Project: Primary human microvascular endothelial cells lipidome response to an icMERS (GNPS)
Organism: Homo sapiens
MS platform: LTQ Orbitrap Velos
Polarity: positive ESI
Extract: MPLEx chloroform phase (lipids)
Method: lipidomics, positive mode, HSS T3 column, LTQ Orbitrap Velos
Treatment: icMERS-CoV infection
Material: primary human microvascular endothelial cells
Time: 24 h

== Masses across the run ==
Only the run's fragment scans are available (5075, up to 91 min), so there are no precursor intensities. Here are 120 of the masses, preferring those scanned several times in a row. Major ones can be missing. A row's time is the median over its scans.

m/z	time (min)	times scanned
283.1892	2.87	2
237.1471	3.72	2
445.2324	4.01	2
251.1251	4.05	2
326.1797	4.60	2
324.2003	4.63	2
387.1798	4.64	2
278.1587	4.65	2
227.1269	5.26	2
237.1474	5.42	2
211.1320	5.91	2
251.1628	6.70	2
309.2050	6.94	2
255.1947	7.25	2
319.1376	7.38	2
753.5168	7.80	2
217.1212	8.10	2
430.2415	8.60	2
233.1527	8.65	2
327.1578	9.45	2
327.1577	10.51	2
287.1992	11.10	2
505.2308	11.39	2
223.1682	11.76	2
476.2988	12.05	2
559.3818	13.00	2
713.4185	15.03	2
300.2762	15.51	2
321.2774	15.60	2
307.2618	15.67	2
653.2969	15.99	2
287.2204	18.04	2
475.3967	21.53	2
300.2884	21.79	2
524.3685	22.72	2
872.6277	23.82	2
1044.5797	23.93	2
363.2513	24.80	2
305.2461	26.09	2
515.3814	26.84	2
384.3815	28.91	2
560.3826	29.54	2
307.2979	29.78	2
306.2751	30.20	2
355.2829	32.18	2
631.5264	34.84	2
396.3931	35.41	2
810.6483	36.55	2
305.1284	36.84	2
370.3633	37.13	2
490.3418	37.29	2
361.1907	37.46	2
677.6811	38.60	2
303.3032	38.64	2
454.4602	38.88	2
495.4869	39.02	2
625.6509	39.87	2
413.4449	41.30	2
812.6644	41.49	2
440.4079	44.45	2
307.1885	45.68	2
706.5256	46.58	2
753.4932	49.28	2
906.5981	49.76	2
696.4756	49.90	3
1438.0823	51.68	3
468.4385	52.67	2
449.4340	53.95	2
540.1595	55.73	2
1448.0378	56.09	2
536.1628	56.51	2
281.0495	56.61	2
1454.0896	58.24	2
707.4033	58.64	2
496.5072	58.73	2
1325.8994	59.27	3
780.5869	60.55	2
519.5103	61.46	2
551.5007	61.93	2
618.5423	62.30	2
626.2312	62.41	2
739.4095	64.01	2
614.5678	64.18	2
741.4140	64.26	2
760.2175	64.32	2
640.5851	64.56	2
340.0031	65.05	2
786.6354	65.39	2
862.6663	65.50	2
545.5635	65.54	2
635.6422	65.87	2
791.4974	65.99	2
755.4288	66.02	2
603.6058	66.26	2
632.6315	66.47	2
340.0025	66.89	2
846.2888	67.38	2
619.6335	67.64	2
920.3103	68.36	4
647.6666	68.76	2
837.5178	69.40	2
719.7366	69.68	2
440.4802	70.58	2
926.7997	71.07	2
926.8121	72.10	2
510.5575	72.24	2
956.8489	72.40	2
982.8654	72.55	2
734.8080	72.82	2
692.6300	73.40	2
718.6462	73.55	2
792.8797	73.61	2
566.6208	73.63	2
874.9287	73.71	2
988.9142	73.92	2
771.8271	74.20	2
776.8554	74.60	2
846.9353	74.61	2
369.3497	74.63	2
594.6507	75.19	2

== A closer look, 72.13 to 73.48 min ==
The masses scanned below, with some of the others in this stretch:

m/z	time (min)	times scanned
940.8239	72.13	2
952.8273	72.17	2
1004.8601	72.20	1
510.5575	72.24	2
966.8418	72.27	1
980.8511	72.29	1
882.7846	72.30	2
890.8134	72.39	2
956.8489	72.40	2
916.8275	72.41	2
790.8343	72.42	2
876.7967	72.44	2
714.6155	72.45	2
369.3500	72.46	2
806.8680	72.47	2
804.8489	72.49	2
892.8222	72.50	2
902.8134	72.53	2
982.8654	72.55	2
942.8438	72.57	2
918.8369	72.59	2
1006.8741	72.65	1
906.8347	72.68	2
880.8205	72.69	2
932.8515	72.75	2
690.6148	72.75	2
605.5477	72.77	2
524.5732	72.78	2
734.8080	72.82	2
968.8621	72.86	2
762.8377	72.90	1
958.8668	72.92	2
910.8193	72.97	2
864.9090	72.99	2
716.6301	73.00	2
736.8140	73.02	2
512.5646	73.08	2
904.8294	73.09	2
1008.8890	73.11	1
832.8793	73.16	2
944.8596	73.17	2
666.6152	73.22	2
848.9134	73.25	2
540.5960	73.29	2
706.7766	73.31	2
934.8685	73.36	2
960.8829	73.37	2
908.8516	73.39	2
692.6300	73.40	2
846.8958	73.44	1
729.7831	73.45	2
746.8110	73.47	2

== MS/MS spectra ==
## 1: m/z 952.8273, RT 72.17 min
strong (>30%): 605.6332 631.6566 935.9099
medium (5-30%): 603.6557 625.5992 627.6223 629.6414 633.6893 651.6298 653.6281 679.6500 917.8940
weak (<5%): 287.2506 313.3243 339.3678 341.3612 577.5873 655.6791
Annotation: Tentative composition C61H110NO6+.

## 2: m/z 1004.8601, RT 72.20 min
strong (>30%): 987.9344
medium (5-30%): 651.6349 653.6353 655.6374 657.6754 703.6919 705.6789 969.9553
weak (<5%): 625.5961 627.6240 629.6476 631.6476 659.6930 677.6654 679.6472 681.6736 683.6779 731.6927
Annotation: Tentative composition C65H114NO6+. Some main peaks are unassigned, so the spectrum may be mixed.

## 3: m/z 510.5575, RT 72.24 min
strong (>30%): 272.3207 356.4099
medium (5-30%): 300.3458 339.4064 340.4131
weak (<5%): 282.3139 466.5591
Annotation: Composition C34H72NO+; not identified further. This scan alone may not settle the call. Some main peaks are unassigned, so the spectrum may be mixed.

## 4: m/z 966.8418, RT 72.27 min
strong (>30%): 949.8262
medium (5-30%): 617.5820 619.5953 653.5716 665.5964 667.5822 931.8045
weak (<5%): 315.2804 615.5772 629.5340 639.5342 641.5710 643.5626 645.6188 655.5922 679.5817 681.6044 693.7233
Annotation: Tentative composition C62H112NO6+.

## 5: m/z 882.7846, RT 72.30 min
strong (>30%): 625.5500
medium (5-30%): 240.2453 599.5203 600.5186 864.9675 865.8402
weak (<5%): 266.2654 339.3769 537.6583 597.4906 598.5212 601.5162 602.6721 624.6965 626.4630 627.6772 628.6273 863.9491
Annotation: Tentative composition C57H104NO5+. This scan alone may not settle the call.

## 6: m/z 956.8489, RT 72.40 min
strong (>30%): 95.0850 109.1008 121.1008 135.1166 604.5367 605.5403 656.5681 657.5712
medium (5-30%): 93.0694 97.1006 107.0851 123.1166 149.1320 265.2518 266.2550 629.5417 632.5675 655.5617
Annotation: Tentative composition C61H112NO6+. What was isolated is the M+2 isotope of that ion.

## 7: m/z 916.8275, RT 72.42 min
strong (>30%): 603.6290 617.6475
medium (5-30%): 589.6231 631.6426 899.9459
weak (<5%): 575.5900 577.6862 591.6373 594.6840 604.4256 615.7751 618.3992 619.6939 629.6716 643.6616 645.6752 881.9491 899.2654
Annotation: Tentative composition C58H110NO6+. This scan alone may not settle the call.

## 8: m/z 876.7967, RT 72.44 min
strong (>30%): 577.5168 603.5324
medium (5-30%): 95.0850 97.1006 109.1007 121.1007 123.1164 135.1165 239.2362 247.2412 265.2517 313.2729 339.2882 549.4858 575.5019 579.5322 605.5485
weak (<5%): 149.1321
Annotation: [M+NH4]+ of TG 52:2, C55H102O6 (rule-based lipid annotation).
Peaks:
95.0850 C7H11+
97.1006 C7H13+
109.1007 C8H13+
121.1007 C9H13+
123.1164 C9H15+
135.1165 C10H15+
149.1321 C11H17+
239.2362 C16H31O+
247.2412 C18H31+
265.2517 C18H33O+
313.2729 C19H37O3+
339.2882 C21H39O3+
549.4858 C35H65O4+
575.5019 C37H67O4+
577.5168 C37H69O4+
579.5322 C37H71O4+
603.5324 C39H71O4+
605.5485 C39H73O4+

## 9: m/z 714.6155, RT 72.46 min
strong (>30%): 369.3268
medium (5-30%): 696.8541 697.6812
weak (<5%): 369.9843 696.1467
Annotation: Tentative composition C49H80NO2+. This scan alone may not settle the call. Some main peaks are unassigned, so the spectrum may be mixed.

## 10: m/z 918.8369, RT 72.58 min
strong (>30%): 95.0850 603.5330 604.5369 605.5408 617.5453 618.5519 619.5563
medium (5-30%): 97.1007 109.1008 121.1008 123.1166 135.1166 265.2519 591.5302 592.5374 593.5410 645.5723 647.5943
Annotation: Tentative composition C58H110NO6+. What was isolated is the M+2 isotope of that ion.

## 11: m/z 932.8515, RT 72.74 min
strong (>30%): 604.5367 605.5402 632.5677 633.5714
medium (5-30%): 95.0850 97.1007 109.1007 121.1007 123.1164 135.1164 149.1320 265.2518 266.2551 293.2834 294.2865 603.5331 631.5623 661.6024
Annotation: Tentative composition C59H112NO6+. What was isolated is the M+2 isotope of that ion.

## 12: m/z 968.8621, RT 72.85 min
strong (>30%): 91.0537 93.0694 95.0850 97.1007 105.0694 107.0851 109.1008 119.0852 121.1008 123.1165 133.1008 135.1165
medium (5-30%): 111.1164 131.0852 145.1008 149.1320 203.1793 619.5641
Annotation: Level 3: TG 59:5 | C62H110O6 | [M+NH4]+.
Peaks:
91.0537 C7H7+
93.0694 C7H9+
95.0850 C7H11+
97.1007 C7H13+
105.0694 C8H9+
107.0851 C8H11+
109.1008 C8H13+
111.1164 C8H15+
119.0852 C9H11+
121.1008 C9H13+
123.1165 C9H15+
131.0852 C10H11+
133.1008 C10H13+
135.1165 C10H15+
145.1008 C11H13+
149.1320 C11H17+
203.1793 C15H23+
619.5641 C40H75O4+

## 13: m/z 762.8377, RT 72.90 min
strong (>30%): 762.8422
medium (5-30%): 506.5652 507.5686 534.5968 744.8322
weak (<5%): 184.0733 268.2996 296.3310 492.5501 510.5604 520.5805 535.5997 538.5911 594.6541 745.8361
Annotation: [M]+ of C52H108NO; a weak lead is hexadecyl-hydroxy-dioctadecylazanium, CCCCCCCCCCCCCCCCCC[N+](O)(CCCCCCCCCCCCCCCC)CCCCCCCCCCCCCCCCCC or something close to it. Estimated probability 0.69.
Peaks:
296.3310 C20H42N+
492.5501 C34H70N+
506.5652 C35H72N+
510.5604 C34H72NO+
534.5968 C37H76N+
538.5911 C36H76NO+
594.6541 C40H84NO+ loss of C12H24
744.8322 C52H106N+ loss of H2O
762.8422 C52H108NO+ precursor

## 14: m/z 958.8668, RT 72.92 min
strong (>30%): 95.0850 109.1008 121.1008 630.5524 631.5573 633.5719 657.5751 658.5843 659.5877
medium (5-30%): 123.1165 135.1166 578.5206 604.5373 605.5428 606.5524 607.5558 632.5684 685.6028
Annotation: Composition C61H114NO6+; not identified further. What was isolated is the M+2 isotope of that ion.

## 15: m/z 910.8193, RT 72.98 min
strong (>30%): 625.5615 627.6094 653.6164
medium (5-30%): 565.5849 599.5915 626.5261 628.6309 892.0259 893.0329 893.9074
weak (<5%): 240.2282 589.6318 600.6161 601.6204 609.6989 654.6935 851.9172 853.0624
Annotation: Tentative composition C59H108NO5+. This scan alone may not settle the call.

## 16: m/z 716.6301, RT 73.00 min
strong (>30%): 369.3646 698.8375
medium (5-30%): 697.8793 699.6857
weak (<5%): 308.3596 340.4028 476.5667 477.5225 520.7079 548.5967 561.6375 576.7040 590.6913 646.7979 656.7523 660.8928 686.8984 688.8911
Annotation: Tentative composition C49H82NO2+. This scan alone may not settle the call. Some main peaks are unassigned, so the spectrum may be mixed.

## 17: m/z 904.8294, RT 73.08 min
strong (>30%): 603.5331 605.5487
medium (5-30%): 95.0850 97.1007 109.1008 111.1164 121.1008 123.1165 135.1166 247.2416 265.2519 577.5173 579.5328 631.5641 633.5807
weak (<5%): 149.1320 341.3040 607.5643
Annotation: triacylglycerol; TG 54:2; C57H106O6; [M+NH4]+.
Peaks:
95.0850 C7H11+
97.1007 C7H13+
109.1008 C8H13+
111.1164 C8H15+
121.1008 C9H13+
123.1165 C9H15+
135.1166 C10H15+
149.1320 C11H17+
247.2416 C18H31+
265.2519 C18H33O+
341.3040 C21H41O3+
577.5173 C37H69O4+
579.5328 C37H71O4+
603.5331 C39H71O4+
605.5487 C39H73O4+
607.5643 C39H75O4+
631.5641 C41H75O4+
633.5807 C41H77O4+

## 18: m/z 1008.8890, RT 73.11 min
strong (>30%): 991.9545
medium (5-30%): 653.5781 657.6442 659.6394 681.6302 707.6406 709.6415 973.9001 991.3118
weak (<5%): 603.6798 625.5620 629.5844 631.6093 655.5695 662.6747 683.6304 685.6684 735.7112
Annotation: Tentative composition C65H118NO6+. Some main peaks are unassigned, so the spectrum may be mixed.

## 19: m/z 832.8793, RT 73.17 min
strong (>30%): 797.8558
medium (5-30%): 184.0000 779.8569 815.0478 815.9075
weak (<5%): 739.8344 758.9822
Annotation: Tentative composition C56H114NO2+. This scan alone may not settle the call. Some main peaks are unassigned, so the spectrum may be mixed.

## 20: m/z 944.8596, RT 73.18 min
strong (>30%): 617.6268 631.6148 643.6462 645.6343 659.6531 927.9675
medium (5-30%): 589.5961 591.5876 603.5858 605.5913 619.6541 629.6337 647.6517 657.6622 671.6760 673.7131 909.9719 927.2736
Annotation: Tentative composition C60H114NO6+.

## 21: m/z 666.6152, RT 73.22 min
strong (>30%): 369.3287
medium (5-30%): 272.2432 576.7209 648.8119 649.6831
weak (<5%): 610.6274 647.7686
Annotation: Composition C45H80NO2+; not identified further. This scan alone may not settle the call.

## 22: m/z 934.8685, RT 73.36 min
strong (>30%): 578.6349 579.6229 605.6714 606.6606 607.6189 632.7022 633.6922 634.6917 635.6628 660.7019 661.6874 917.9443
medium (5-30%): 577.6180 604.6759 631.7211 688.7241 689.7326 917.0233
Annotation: Tentative composition C59H114NO6+. What was isolated is the M+2 isotope of that ion.

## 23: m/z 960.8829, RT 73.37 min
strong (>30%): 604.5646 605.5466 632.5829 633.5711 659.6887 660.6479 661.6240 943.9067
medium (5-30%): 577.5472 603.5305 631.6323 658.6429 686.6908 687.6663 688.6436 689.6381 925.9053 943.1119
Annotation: Tentative composition C61H116NO6+. What was isolated is the M+2 isotope of that ion.

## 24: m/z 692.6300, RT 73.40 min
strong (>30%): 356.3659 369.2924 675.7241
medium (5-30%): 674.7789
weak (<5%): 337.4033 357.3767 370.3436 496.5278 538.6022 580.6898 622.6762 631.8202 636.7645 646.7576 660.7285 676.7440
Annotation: Composition C47H82NO2+; not identified further. This scan alone may not settle the call. Some main peaks are unassigned, so the spectrum may be mixed.

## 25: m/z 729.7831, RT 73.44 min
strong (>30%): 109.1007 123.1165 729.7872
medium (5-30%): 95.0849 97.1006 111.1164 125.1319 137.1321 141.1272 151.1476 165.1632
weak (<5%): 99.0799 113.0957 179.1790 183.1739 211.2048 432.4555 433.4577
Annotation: Formula candidates: C51H101O+, score 0.67. If right, neutral C51H100O, [M+H]+. Assuming C51H101O+: assigned ions: 211.2048 C14H27O+, 183.1739 C12H23O+, 179.1790 C13H23+, 165.1632 C12H21+, 151.1476 C11H19+, 141.1272 C9H17O+, 137.1321 C10H17+, 125.1319 C9H17+, 123.1165 C9H15+, 113.0957 C7H13O+, 111.1164 C8H15+, 109.1007 C8H13+, 99.0799 C6H11O+, 97.1006 C7H13+, 95.0849 C7H11+.

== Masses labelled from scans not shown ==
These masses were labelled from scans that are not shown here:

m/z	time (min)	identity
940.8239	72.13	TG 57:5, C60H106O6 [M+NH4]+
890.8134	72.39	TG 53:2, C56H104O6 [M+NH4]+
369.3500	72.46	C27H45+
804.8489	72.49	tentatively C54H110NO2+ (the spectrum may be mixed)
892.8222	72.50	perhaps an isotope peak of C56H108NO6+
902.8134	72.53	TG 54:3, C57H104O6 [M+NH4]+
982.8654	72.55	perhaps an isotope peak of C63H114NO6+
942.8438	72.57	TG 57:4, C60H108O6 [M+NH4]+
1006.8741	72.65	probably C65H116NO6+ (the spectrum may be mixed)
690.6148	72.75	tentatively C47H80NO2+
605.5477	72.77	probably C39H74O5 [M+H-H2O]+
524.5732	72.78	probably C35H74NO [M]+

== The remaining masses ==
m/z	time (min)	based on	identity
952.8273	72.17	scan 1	tentatively C61H110NO6+
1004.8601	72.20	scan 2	tentatively C65H114NO6+ (the spectrum may be mixed)
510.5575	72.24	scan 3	probably C34H72NO+ (the spectrum may be mixed)
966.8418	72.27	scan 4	tentatively C62H112NO6+
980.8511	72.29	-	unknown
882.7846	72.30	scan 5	tentatively C57H104NO5+
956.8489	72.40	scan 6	perhaps an isotope peak of C61H112NO6+
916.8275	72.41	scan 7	tentatively C58H110NO6+
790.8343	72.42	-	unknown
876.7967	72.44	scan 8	TG 52:2, C55H102O6 [M+NH4]+
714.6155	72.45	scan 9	tentatively C49H80NO2+ (the spectrum may be mixed)
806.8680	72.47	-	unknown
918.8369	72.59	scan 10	perhaps an isotope peak of C58H110NO6+
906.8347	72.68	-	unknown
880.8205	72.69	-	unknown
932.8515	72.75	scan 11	perhaps an isotope peak of C59H112NO6+
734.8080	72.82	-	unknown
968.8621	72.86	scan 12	TG 59:5, C62H110O6 [M+NH4]+
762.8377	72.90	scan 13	tentatively hexadecyl-hydroxy-dioctadecylazanium or an isomer, C52H108NO [M]+, usually a lab contaminant
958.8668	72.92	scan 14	perhaps an isotope peak of C61H114NO6+
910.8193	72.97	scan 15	tentatively C59H108NO5+
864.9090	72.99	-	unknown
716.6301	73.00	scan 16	tentatively C49H82NO2+ (the spectrum may be mixed)
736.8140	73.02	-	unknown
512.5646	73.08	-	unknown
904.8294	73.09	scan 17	TG 54:2, C57H106O6 [M+NH4]+
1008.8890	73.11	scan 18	tentatively C65H118NO6+ (the spectrum may be mixed)
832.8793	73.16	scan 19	tentatively C56H114NO2+ (the spectrum may be mixed)
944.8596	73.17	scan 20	tentatively C60H114NO6+
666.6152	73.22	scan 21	probably C45H80NO2+
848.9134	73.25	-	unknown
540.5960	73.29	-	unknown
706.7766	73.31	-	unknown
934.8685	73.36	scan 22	perhaps an isotope peak of C59H114NO6+
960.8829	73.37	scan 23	perhaps an isotope peak of C61H116NO6+
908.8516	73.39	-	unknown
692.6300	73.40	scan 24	probably C47H82NO2+ (the spectrum may be mixed)
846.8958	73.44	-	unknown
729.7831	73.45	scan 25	unknown
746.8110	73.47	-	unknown